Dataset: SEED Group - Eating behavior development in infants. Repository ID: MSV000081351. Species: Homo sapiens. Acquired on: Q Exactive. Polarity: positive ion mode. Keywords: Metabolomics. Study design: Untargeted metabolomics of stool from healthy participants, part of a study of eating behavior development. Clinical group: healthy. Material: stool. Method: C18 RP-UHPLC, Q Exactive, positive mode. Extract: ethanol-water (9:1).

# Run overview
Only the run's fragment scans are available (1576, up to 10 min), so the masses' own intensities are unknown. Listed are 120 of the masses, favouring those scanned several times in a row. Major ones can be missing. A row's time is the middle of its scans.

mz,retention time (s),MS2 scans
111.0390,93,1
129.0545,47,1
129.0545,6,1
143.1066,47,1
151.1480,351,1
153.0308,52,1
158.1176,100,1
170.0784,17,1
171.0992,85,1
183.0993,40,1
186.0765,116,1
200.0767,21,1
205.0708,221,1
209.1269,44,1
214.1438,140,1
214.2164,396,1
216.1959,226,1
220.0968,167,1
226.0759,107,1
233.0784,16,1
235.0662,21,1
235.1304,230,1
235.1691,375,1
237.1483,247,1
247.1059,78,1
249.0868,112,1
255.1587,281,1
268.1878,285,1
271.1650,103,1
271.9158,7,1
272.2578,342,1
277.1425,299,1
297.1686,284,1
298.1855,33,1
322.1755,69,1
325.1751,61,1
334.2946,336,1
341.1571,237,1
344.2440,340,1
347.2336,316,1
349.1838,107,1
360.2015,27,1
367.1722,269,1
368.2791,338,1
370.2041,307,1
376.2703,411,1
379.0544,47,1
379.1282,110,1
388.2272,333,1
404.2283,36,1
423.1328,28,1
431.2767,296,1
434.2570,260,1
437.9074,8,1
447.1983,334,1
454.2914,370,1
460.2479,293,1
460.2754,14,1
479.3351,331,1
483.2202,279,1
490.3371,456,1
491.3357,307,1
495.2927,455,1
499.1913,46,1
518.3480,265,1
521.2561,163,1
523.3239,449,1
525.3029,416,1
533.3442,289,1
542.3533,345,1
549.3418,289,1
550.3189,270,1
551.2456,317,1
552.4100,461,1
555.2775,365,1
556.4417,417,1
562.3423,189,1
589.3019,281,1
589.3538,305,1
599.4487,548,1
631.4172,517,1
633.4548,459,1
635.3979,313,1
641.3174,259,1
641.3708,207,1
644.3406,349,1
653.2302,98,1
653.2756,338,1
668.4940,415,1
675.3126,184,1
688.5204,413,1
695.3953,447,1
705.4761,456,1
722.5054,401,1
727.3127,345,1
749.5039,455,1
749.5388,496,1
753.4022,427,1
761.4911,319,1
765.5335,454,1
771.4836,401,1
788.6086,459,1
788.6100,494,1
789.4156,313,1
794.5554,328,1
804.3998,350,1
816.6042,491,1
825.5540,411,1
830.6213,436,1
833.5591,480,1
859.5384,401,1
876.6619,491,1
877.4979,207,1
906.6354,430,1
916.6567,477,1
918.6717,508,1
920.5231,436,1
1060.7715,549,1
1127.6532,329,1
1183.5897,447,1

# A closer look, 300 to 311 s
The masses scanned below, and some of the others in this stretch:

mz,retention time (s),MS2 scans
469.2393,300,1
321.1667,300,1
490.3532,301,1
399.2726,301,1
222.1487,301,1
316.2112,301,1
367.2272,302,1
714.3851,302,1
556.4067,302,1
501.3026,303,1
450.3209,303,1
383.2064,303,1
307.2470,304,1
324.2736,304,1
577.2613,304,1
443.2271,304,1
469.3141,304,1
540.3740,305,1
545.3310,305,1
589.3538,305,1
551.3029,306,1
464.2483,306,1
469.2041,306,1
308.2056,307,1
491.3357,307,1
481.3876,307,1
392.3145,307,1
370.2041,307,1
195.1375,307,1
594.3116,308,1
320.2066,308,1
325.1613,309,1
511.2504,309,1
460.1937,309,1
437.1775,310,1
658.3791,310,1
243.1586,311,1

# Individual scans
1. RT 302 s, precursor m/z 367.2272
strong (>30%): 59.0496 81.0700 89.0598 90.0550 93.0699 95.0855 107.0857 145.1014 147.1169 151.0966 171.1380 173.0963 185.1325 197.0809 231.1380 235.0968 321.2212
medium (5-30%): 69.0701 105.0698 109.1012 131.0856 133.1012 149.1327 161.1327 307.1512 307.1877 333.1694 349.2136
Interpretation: Best ion formula, uncertain: C24H31O3+. (p = 0.81).
Peak assignments: m/z 321.2212 C23H29O+ (loss of CH2O2); m/z 231.1380 C15H19O2+; m/z 185.1325 C14H17+; m/z 173.0963 C12H13O+; m/z 171.1380 C10H19O2+; m/z 161.1327 C12H17+; m/z 149.1327 C11H17+; m/z 147.1169 C11H15+; m/z 145.1014 C11H13+; m/z 131.0856 C10H11+; m/z 109.1012 C8H13+; m/z 107.0857 C8H11+; m/z 105.0698 C8H9+; m/z 95.0855 C7H11+; m/z 93.0699 C7H9+; m/z 81.0700 C6H9+; m/z 69.0701 C5H9+; m/z 59.0496 C3H7O+

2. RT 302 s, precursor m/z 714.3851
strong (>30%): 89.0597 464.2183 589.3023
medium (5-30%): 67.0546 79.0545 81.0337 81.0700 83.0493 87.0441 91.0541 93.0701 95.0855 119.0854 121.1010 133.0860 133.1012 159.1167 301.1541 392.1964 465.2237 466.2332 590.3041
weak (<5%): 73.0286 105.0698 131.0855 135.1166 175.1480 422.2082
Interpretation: By mass alone: 159.1167 C12H15+, 121.1010 C9H13+, 119.0854 C9H11+, 95.0855 C7H11+, 93.0701 C7H9+, 91.0541 C7H7+, 89.0597 C4H9O2+, 87.0441 C4H7O2+, 83.0493 C5H7O+, 81.0700 C6H9+, 81.0337 C5H5O+, 79.0545 C6H7+, 67.0546 C5H7+. Often a marker: 89.0597 (polyethylene glycol unit); isomers are possible.

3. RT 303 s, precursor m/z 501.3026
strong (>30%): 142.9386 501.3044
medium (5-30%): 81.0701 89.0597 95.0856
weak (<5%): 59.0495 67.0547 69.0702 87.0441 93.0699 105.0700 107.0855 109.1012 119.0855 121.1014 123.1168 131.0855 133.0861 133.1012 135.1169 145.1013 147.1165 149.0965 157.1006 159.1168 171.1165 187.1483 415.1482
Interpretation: Best ion formula, uncertain: C22H41N6O7+. The call may need more than this one scan. Much of the strong signal is not assigned to this ion.

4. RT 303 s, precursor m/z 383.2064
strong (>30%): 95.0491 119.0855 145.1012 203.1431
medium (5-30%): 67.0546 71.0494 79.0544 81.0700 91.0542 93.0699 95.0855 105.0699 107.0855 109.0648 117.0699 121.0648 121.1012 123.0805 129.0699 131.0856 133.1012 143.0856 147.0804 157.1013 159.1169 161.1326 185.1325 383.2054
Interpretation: Likely formula C20H30O7 ([M+H]+, ion C20H31O7+). (p = 0.78).
Peak assignments: m/z 383.2054 C20H31O7+ (precursor); m/z 203.1431 C14H19O+; m/z 185.1325 C14H17+; m/z 161.1326 C12H17+; m/z 159.1169 C12H15+; m/z 157.1013 C12H13+; m/z 147.0804 C10H11O+; m/z 145.1012 C11H13+; m/z 143.0856 C11H11+; m/z 131.0856 C10H11+; m/z 129.0699 C10H9+; m/z 123.0805 C8H11O+; m/z 121.1012 C9H13+; m/z 121.0648 C8H9O+; m/z 119.0855 C9H11+; m/z 117.0699 C9H9+; m/z 109.0648 C7H9O+; m/z 107.0855 C8H11+; m/z 105.0699 C8H9+; m/z 95.0855 C7H11+; m/z 95.0491 C6H7O+; m/z 93.0699 C7H9+; m/z 91.0542 C7H7+; m/z 81.0700 C6H9+; m/z 79.0544 C6H7+; m/z 71.0494 C4H7O+; m/z 67.0546 C5H7+

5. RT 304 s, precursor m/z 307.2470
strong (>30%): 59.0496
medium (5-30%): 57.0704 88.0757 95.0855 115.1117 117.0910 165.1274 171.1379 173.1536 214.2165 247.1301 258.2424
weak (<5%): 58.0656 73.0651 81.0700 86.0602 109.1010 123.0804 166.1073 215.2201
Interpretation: Best ion formula, uncertain: C16H35O5+. (p = 0.63). Likely class: Organooxygen compounds.
Ranked candidates for C16H34O5 [M+H]+: 3-[3-[3-(3-butoxypropoxy)propoxy]propoxy]propan-1-ol, CCCCOCCCOCCCOCCCOCCCO (0.09); CCCCOCC(C)OCC(C)OCC(C)OCC(C)O (0.09); not listed (0.82)
Peak assignments: m/z 173.1536 C10H21O2+; m/z 165.1274 C11H17O+; m/z 117.0910 C6H13O2+; m/z 115.1117 C7H15O+; m/z 95.0855 C7H11+; m/z 59.0496 C3H7O+; m/z 57.0704 C4H9+

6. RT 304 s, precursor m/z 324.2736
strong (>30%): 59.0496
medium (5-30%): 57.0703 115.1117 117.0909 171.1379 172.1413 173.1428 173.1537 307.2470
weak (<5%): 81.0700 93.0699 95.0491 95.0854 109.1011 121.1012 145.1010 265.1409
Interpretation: Likely formula C16H34O5 ([M+NH4]+, ion C16H38NO5+). (p = 0.94).
Peak assignments: m/z 307.2470 C16H35O5+ (loss of NH3); m/z 173.1537 C10H21O2+; m/z 171.1379 C10H19O2+; m/z 117.0909 C6H13O2+; m/z 115.1117 C7H15O+; m/z 59.0496 C3H7O+; m/z 57.0703 C4H9+

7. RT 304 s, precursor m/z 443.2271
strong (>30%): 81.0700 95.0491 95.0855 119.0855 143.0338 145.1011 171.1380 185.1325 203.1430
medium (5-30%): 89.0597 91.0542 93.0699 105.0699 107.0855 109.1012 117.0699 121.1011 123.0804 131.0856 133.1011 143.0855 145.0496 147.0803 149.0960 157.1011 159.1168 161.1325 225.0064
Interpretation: Likely formula C22H34O9 ([M+H]+, ion C22H35O9+). (p = 0.84).
Peak assignments: m/z 203.1430 C14H19O+; m/z 185.1325 C14H17+; m/z 171.1380 C10H19O2+; m/z 161.1325 C12H17+; m/z 159.1168 C12H15+; m/z 157.1011 C12H13+; m/z 149.0960 C10H13O+; m/z 147.0803 C10H11O+; m/z 145.1011 C11H13+; m/z 145.0496 C6H9O4+; m/z 143.0855 C11H11+; m/z 143.0338 C6H7O4+; m/z 131.0856 C10H11+; m/z 123.0804 C8H11O+; m/z 121.1011 C9H13+; m/z 119.0855 C9H11+; m/z 117.0699 C9H9+; m/z 109.1012 C8H13+; m/z 107.0855 C8H11+; m/z 105.0699 C8H9+; m/z 95.0855 C7H11+; m/z 95.0491 C6H7O+; m/z 93.0699 C7H9+; m/z 91.0542 C7H7+; m/z 89.0597 C4H9O2+; m/z 81.0700 C6H9+

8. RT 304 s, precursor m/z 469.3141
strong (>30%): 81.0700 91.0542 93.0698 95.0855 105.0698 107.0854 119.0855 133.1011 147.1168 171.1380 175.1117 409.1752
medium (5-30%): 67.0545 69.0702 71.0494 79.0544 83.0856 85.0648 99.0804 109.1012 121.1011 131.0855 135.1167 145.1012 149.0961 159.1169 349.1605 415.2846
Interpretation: By mass alone: 159.1169 C12H15+, 149.0961 C10H13O+, 147.1168 C11H15+, 145.1012 C11H13+, 135.1167 C10H15+, 131.0855 C10H11+, 121.1011 C9H13+, 119.0855 C9H11+, 109.1012 C8H13+, 107.0854 C8H11+, 105.0698 C8H9+, 95.0855 C7H11+, 93.0698 C7H9+, 91.0542 C7H7+, 85.0648 C5H9O+, 83.0856 C6H11+, 81.0700 C6H9+, 79.0544 C6H7+, 71.0494 C4H7O+, 69.0702 C5H9+, 67.0545 C5H7+. Often a marker: 91.0542 (benzyl or tropylium); isomers are possible. Ranked ion formulas (unconfirmed): C26H45O7+ 0.31.

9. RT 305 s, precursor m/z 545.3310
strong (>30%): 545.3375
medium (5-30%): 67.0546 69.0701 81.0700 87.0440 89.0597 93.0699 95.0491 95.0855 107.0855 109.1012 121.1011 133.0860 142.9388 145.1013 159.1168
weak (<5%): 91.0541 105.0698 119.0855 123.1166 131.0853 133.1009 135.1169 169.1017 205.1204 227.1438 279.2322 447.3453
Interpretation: Ranked ion formulas (unconfirmed): C28H49O10+ 0.77. Under C28H49O10+: fragment formulas: 279.2322 C18H31O2+, 227.1438 C16H19O+, 169.1017 C13H13+, 159.1168 C12H15+, 145.1013 C11H13+, 135.1169 C10H15+, 131.0853 C10H11+, 123.1166 C9H15+, 121.1011 C9H13+, 119.0855 C9H11+, 109.1012 C8H13+, 107.0855 C8H11+, 105.0698 C8H9+, 95.0855 C7H11+, 95.0491 C6H7O+, 93.0699 C7H9+, 91.0541 C7H7+, 89.0597 C4H9O2+, 87.0440 C4H7O2+, 81.0700 C6H9+, 69.0701 C5H9+, 67.0546 C5H7+.

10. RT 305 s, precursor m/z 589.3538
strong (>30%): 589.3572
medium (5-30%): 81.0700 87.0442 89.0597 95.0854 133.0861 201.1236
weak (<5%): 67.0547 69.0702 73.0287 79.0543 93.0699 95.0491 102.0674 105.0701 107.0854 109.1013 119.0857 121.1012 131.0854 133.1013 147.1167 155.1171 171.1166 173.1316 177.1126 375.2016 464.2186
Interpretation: By mass alone: 173.1316 C13H17+, 171.1166 C13H15+, 147.1167 C11H15+, 131.0854 C10H11+, 121.1012 C9H13+, 119.0857 C9H11+, 109.1013 C8H13+, 107.0854 C8H11+, 105.0701 C8H9+, 95.0854 C7H11+, 95.0491 C6H7O+, 93.0699 C7H9+, 89.0597 C4H9O2+, 87.0442 C4H7O2+, 81.0700 C6H9+, 79.0543 C6H7+, 73.0287 C3H5O2+, 69.0702 C5H9+, 67.0547 C5H7+. Often a marker: 89.0597 (polyethylene glycol unit); isomers are possible.

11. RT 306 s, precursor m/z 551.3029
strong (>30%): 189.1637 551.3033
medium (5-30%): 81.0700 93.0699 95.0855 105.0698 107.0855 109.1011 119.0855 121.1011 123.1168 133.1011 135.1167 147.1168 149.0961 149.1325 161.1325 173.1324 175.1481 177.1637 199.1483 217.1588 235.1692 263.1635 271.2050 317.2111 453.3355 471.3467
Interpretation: Likely formula C30H46O7S ([M+H]+, ion C30H47O7S+). (p = 0.95).
Ranked candidates for C30H46O7S [M+H]+: CC1(C(=O)O)CCC2(C)CCC3(C)C(=CC(=O)C4C5(C)CCC(OS(=O)(=O)O)C(C)(C)C5CCC43C)C2C1 (in silico) (0.19); not listed (0.81)
Peak assignments: m/z 551.3033 C30H47O7S+ (precursor); m/z 471.3467 C30H47O4+ (loss of SO3); m/z 453.3355 C30H45O3+ (loss of H2O4S); m/z 317.2111 C20H29O3+; m/z 271.2050 C19H27O+; m/z 263.1635 C16H23O3+; m/z 235.1692 C15H23O2+; m/z 217.1588 C15H21O+; m/z 199.1483 C15H19+; m/z 189.1637 C14H21+; m/z 177.1637 C13H21+; m/z 175.1481 C13H19+; m/z 173.1324 C13H17+; m/z 161.1325 C12H17+; m/z 149.1325 C11H17+; m/z 149.0961 C10H13O+; m/z 147.1168 C11H15+; m/z 135.1167 C10H15+; m/z 123.1168 C9H15+; m/z 121.1011 C9H13+; m/z 119.0855 C9H11+; m/z 109.1011 C8H13+; m/z 107.0855 C8H11+; m/z 105.0698 C8H9+; m/z 95.0855 C7H11+; m/z 93.0699 C7H9+; m/z 81.0700 C6H9+

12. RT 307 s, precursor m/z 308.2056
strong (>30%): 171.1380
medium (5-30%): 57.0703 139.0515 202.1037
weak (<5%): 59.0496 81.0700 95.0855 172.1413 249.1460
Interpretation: Likely formula C14H26O6 ([M+NH4]+, ion C14H30NO6+). (p = 0.93).
Ranked candidates for C14H26O6 [M+NH4]+: 2-[2-(2-octanoyloxyethoxy)ethoxy]acetic acid, CCCCCCCC(=O)OCCOCCOCC(=O)O (0.49); not listed (0.51)
Peak assignments: m/z 171.1380 C10H19O2+; m/z 57.0703 C4H9+

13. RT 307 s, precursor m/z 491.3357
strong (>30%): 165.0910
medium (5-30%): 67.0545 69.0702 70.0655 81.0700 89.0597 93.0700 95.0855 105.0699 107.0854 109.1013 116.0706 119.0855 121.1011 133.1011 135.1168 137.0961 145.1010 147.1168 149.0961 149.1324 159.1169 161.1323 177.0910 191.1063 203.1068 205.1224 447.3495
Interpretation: Ion formula C29H47O6+; adduct and structure open. Another ion of the same compound would help confirm this. (p = 0.95).
Peak assignments: m/z 205.1224 C13H17O2+; m/z 203.1068 C13H15O2+; m/z 191.1063 C12H15O2+; m/z 177.0910 C11H13O2+; m/z 165.0910 C10H13O2+; m/z 161.1323 C12H17+; m/z 159.1169 C12H15+; m/z 149.1324 C11H17+; m/z 149.0961 C10H13O+; m/z 147.1168 C11H15+; m/z 145.1010 C11H13+; m/z 137.0961 C9H13O+; m/z 135.1168 C10H15+; m/z 121.1011 C9H13+; m/z 119.0855 C9H11+; m/z 109.1013 C8H13+; m/z 107.0854 C8H11+; m/z 105.0699 C8H9+; m/z 95.0855 C7H11+; m/z 93.0700 C7H9+; m/z 81.0700 C6H9+; m/z 69.0702 C5H9+; m/z 67.0545 C5H7+

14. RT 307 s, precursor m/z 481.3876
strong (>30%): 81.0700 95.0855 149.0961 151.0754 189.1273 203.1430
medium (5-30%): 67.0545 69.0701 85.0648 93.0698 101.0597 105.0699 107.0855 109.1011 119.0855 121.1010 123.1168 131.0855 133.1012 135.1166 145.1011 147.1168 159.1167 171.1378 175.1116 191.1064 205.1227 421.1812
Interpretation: Likely formula C29H52O5 ([M+H]+, ion C29H53O5+). (p = 0.75).
Peak assignments: m/z 205.1227 C13H17O2+; m/z 203.1430 C14H19O+; m/z 191.1064 C12H15O2+; m/z 189.1273 C13H17O+; m/z 175.1116 C12H15O+; m/z 171.1378 C10H19O2+; m/z 159.1167 C12H15+; m/z 151.0754 C9H11O2+; m/z 149.0961 C10H13O+; m/z 147.1168 C11H15+; m/z 145.1011 C11H13+; m/z 135.1166 C10H15+; m/z 131.0855 C10H11+; m/z 123.1168 C9H15+; m/z 121.1010 C9H13+; m/z 119.0855 C9H11+; m/z 109.1011 C8H13+; m/z 107.0855 C8H11+; m/z 105.0699 C8H9+; m/z 101.0597 C5H9O2+; m/z 95.0855 C7H11+; m/z 93.0698 C7H9+; m/z 85.0648 C5H9O+; m/z 81.0700 C6H9+; m/z 69.0701 C5H9+; m/z 67.0545 C5H7+

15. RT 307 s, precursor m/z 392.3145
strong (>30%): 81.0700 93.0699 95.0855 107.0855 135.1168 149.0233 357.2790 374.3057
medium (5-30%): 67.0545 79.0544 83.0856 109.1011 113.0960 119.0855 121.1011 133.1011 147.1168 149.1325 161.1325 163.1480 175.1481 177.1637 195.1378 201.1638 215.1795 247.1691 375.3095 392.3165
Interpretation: [M+H]+ of C24H41NO3; a weak lead is CC(CCC(=O)O)C1CCC2C3C(O)CC4CC(N)CCC4(C)C3CCC12C or something close to it. (p = 0.51). Likely class: Steroids and steroid derivatives.
Ranked candidates for C24H41NO3 [M+H]+: CC(CCC(=O)O)C1CCC2C3C(O)CC4CC(N)CCC4(C)C3CCC12C (0.12); CC(CCC(=O)O)C1CCC2C3CCC4CC(N)CCC4(C)C3CC(O)C12C (0.08); not listed (0.80)
Peak assignments: m/z 392.3165 C24H42NO3+ (precursor); m/z 374.3057 C24H40NO2+ (loss of H2O); m/z 357.2790 C24H37O2+ (loss of H2O + NH3); m/z 247.1691 C16H23O2+; m/z 215.1795 C16H23+; m/z 201.1638 C15H21+; m/z 195.1378 C12H19O2+; m/z 177.1637 C13H21+; m/z 175.1481 C13H19+; m/z 163.1480 C12H19+; m/z 161.1325 C12H17+; m/z 149.1325 C11H17+; m/z 149.0233 C8H5O3+; m/z 147.1168 C11H15+; m/z 135.1168 C10H15+; m/z 121.1011 C9H13+; m/z 119.0855 C9H11+; m/z 113.0960 C7H13O+; m/z 109.1011 C8H13+; m/z 107.0855 C8H11+; m/z 95.0855 C7H11+; m/z 93.0699 C7H9+; m/z 83.0856 C6H11+; m/z 81.0700 C6H9+; m/z 79.0544 C6H7+; m/z 67.0545 C5H7+

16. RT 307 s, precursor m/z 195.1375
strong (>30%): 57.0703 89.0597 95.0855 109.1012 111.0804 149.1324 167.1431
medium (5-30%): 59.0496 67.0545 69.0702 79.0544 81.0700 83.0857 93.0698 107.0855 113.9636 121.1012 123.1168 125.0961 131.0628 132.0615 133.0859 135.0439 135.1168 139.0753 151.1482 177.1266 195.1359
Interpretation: Likely formula C12H18O2 ([M+H]+, ion C12H19O2+). (p = 0.88).
Peak assignments: m/z 195.1359 C12H19O2+ (precursor); m/z 177.1266 C12H17O+ (loss of H2O); m/z 167.1431 C11H19O+ (loss of CO); m/z 151.1482 C11H19+ (loss of CO2); m/z 149.1324 C11H17+ (loss of CH2O2); m/z 139.0753 C8H11O2+ (loss of C4H8); m/z 135.1168 C10H15+ (loss of C2H4O2); m/z 125.0961 C8H13O+ (loss of C4H6O); m/z 123.1168 C9H15+ (loss of C3H4O2); m/z 121.1012 C9H13+ (loss of C3H6O2); m/z 111.0804 C7H11O+ (loss of C5H8O); m/z 109.1012 C8H13+ (loss of C4H6O2); m/z 107.0855 C8H11+ (loss of C4H8O2); m/z 95.0855 C7H11+; m/z 93.0698 C7H9+; m/z 83.0857 C6H11+; m/z 81.0700 C6H9+; m/z 79.0544 C6H7+; m/z 69.0702 C5H9+; m/z 67.0545 C5H7+; m/z 59.0496 C3H7O+; m/z 57.0703 C4H9+

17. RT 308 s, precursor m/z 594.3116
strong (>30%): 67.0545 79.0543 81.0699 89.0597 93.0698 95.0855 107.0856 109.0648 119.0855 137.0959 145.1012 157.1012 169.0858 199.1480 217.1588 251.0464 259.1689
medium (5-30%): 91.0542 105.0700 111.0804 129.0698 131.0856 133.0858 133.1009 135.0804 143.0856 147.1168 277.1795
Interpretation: Likely formula C27H44O13 ([M+NH4]+, ion C27H48NO13+). (p = 0.98).
Peak assignments: m/z 277.1795 C17H25O3+; m/z 259.1689 C17H23O2+; m/z 217.1588 C15H21O+; m/z 199.1480 C15H19+; m/z 169.0858 C9H13O3+; m/z 157.1012 C12H13+; m/z 147.1168 C11H15+; m/z 145.1012 C11H13+; m/z 143.0856 C11H11+; m/z 137.0959 C9H13O+; m/z 135.0804 C9H11O+; m/z 131.0856 C10H11+; m/z 129.0698 C10H9+; m/z 119.0855 C9H11+; m/z 111.0804 C7H11O+; m/z 109.0648 C7H9O+; m/z 107.0856 C8H11+; m/z 105.0700 C8H9+; m/z 95.0855 C7H11+; m/z 93.0698 C7H9+; m/z 91.0542 C7H7+; m/z 89.0597 C4H9O2+; m/z 81.0699 C6H9+; m/z 79.0543 C6H7+; m/z 67.0545 C5H7+

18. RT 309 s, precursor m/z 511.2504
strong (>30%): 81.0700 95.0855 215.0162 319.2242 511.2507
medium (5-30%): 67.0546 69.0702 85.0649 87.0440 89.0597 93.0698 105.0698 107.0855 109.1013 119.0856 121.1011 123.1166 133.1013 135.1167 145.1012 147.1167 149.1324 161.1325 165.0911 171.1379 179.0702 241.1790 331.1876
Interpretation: Likely formula C24H40O10 ([M+Na]+, ion C24H40NaO10+). (p = 0.89).
Peak assignments: m/z 511.2507 C24H40NaO10+ (precursor); m/z 331.1876 C18H28NaO4+; m/z 319.2242 C18H32NaO3+; m/z 241.1790 C14H25O3+; m/z 215.0162 C6H8NaO7+; m/z 179.0702 C10H11O3+; m/z 171.1379 C10H19O2+; m/z 165.0911 C10H13O2+; m/z 161.1325 C12H17+; m/z 149.1324 C11H17+; m/z 147.1167 C11H15+; m/z 145.1012 C11H13+; m/z 135.1167 C10H15+; m/z 123.1166 C9H15+; m/z 121.1011 C9H13+; m/z 119.0856 C9H11+; m/z 109.1013 C8H13+; m/z 107.0855 C8H11+; m/z 105.0698 C8H9+; m/z 95.0855 C7H11+; m/z 93.0698 C7H9+; m/z 89.0597 C4H9O2+; m/z 87.0440 C4H7O2+; m/z 85.0649 C5H9O+; m/z 81.0700 C6H9+; m/z 69.0702 C5H9+; m/z 67.0546 C5H7+

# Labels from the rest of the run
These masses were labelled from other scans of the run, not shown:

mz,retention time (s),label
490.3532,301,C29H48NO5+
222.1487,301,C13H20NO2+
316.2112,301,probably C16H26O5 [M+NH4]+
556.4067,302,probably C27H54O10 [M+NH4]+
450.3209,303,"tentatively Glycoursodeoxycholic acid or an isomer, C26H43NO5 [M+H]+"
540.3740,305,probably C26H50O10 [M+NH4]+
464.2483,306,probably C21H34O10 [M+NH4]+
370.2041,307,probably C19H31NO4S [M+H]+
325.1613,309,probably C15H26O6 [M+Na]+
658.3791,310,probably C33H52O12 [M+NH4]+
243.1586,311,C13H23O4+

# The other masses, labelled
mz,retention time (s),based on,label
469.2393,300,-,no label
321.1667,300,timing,probably [M+Na]+ of the molecule that gives 316.2112 (C16H26O5)
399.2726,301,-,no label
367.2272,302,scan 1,tentatively C24H31O3+
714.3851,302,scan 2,no label
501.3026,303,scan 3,tentatively C22H41N6O7+ (the spectrum may be mixed)
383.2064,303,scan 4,probably C20H30O7 [M+H]+
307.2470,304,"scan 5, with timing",probably [M+H]+ of the molecule that gives 324.2736 (C16H34O5)
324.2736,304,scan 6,probably C16H34O5 [M+NH4]+
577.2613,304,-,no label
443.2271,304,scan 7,probably C22H34O9 [M+H]+
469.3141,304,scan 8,no label
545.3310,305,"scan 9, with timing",probably [M+Na]+ of the molecule that gives 540.3740 (C26H50O10)
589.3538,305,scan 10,no label
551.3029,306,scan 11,probably C30H46O7S [M+H]+
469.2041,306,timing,probably [M+Na]+ of the molecule that gives 464.2483 (C21H34O10)
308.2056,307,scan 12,probably C14H26O6 [M+NH4]+
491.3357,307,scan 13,probably C29H47O6+
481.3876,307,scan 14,probably C29H52O5 [M+H]+
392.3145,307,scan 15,"tentatively CC(CCC(=O)O)C1CCC2C3C(O)CC4CC(N)CCC4(C)C3CCC12C or an isomer, C24H41NO3 [M+H]+"
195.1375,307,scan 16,probably C12H18O2 [M+H]+
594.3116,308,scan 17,probably C27H44O13 [M+NH4]+
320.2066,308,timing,probably [M+NH4]+ of the molecule that gives 325.1613 (C15H26O6)
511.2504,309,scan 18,probably C24H40O10 [M+Na]+
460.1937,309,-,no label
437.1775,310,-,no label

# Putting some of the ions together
- At 301 s, 2 masses probably come from one molecule, C16H26O5: 316.2112 [M+NH4]+ and 321.1667 [M+Na]+.
- At 304 s, 2 masses probably come from one molecule, C16H34O5: 324.2736 [M+NH4]+ and 307.2470 [M+H]+.
- At 305 s, 2 masses probably come from one molecule, C26H50O10: 540.3740 [M+NH4]+ and 545.3310 [M+Na]+.
- At 306 s, 2 masses probably come from one molecule, C21H34O10: 464.2483 [M+NH4]+ and 469.2041 [M+Na]+.
- At 309 s, 2 masses probably come from one molecule, C15H26O6: 325.1613 [M+Na]+ and 320.2066 [M+NH4]+.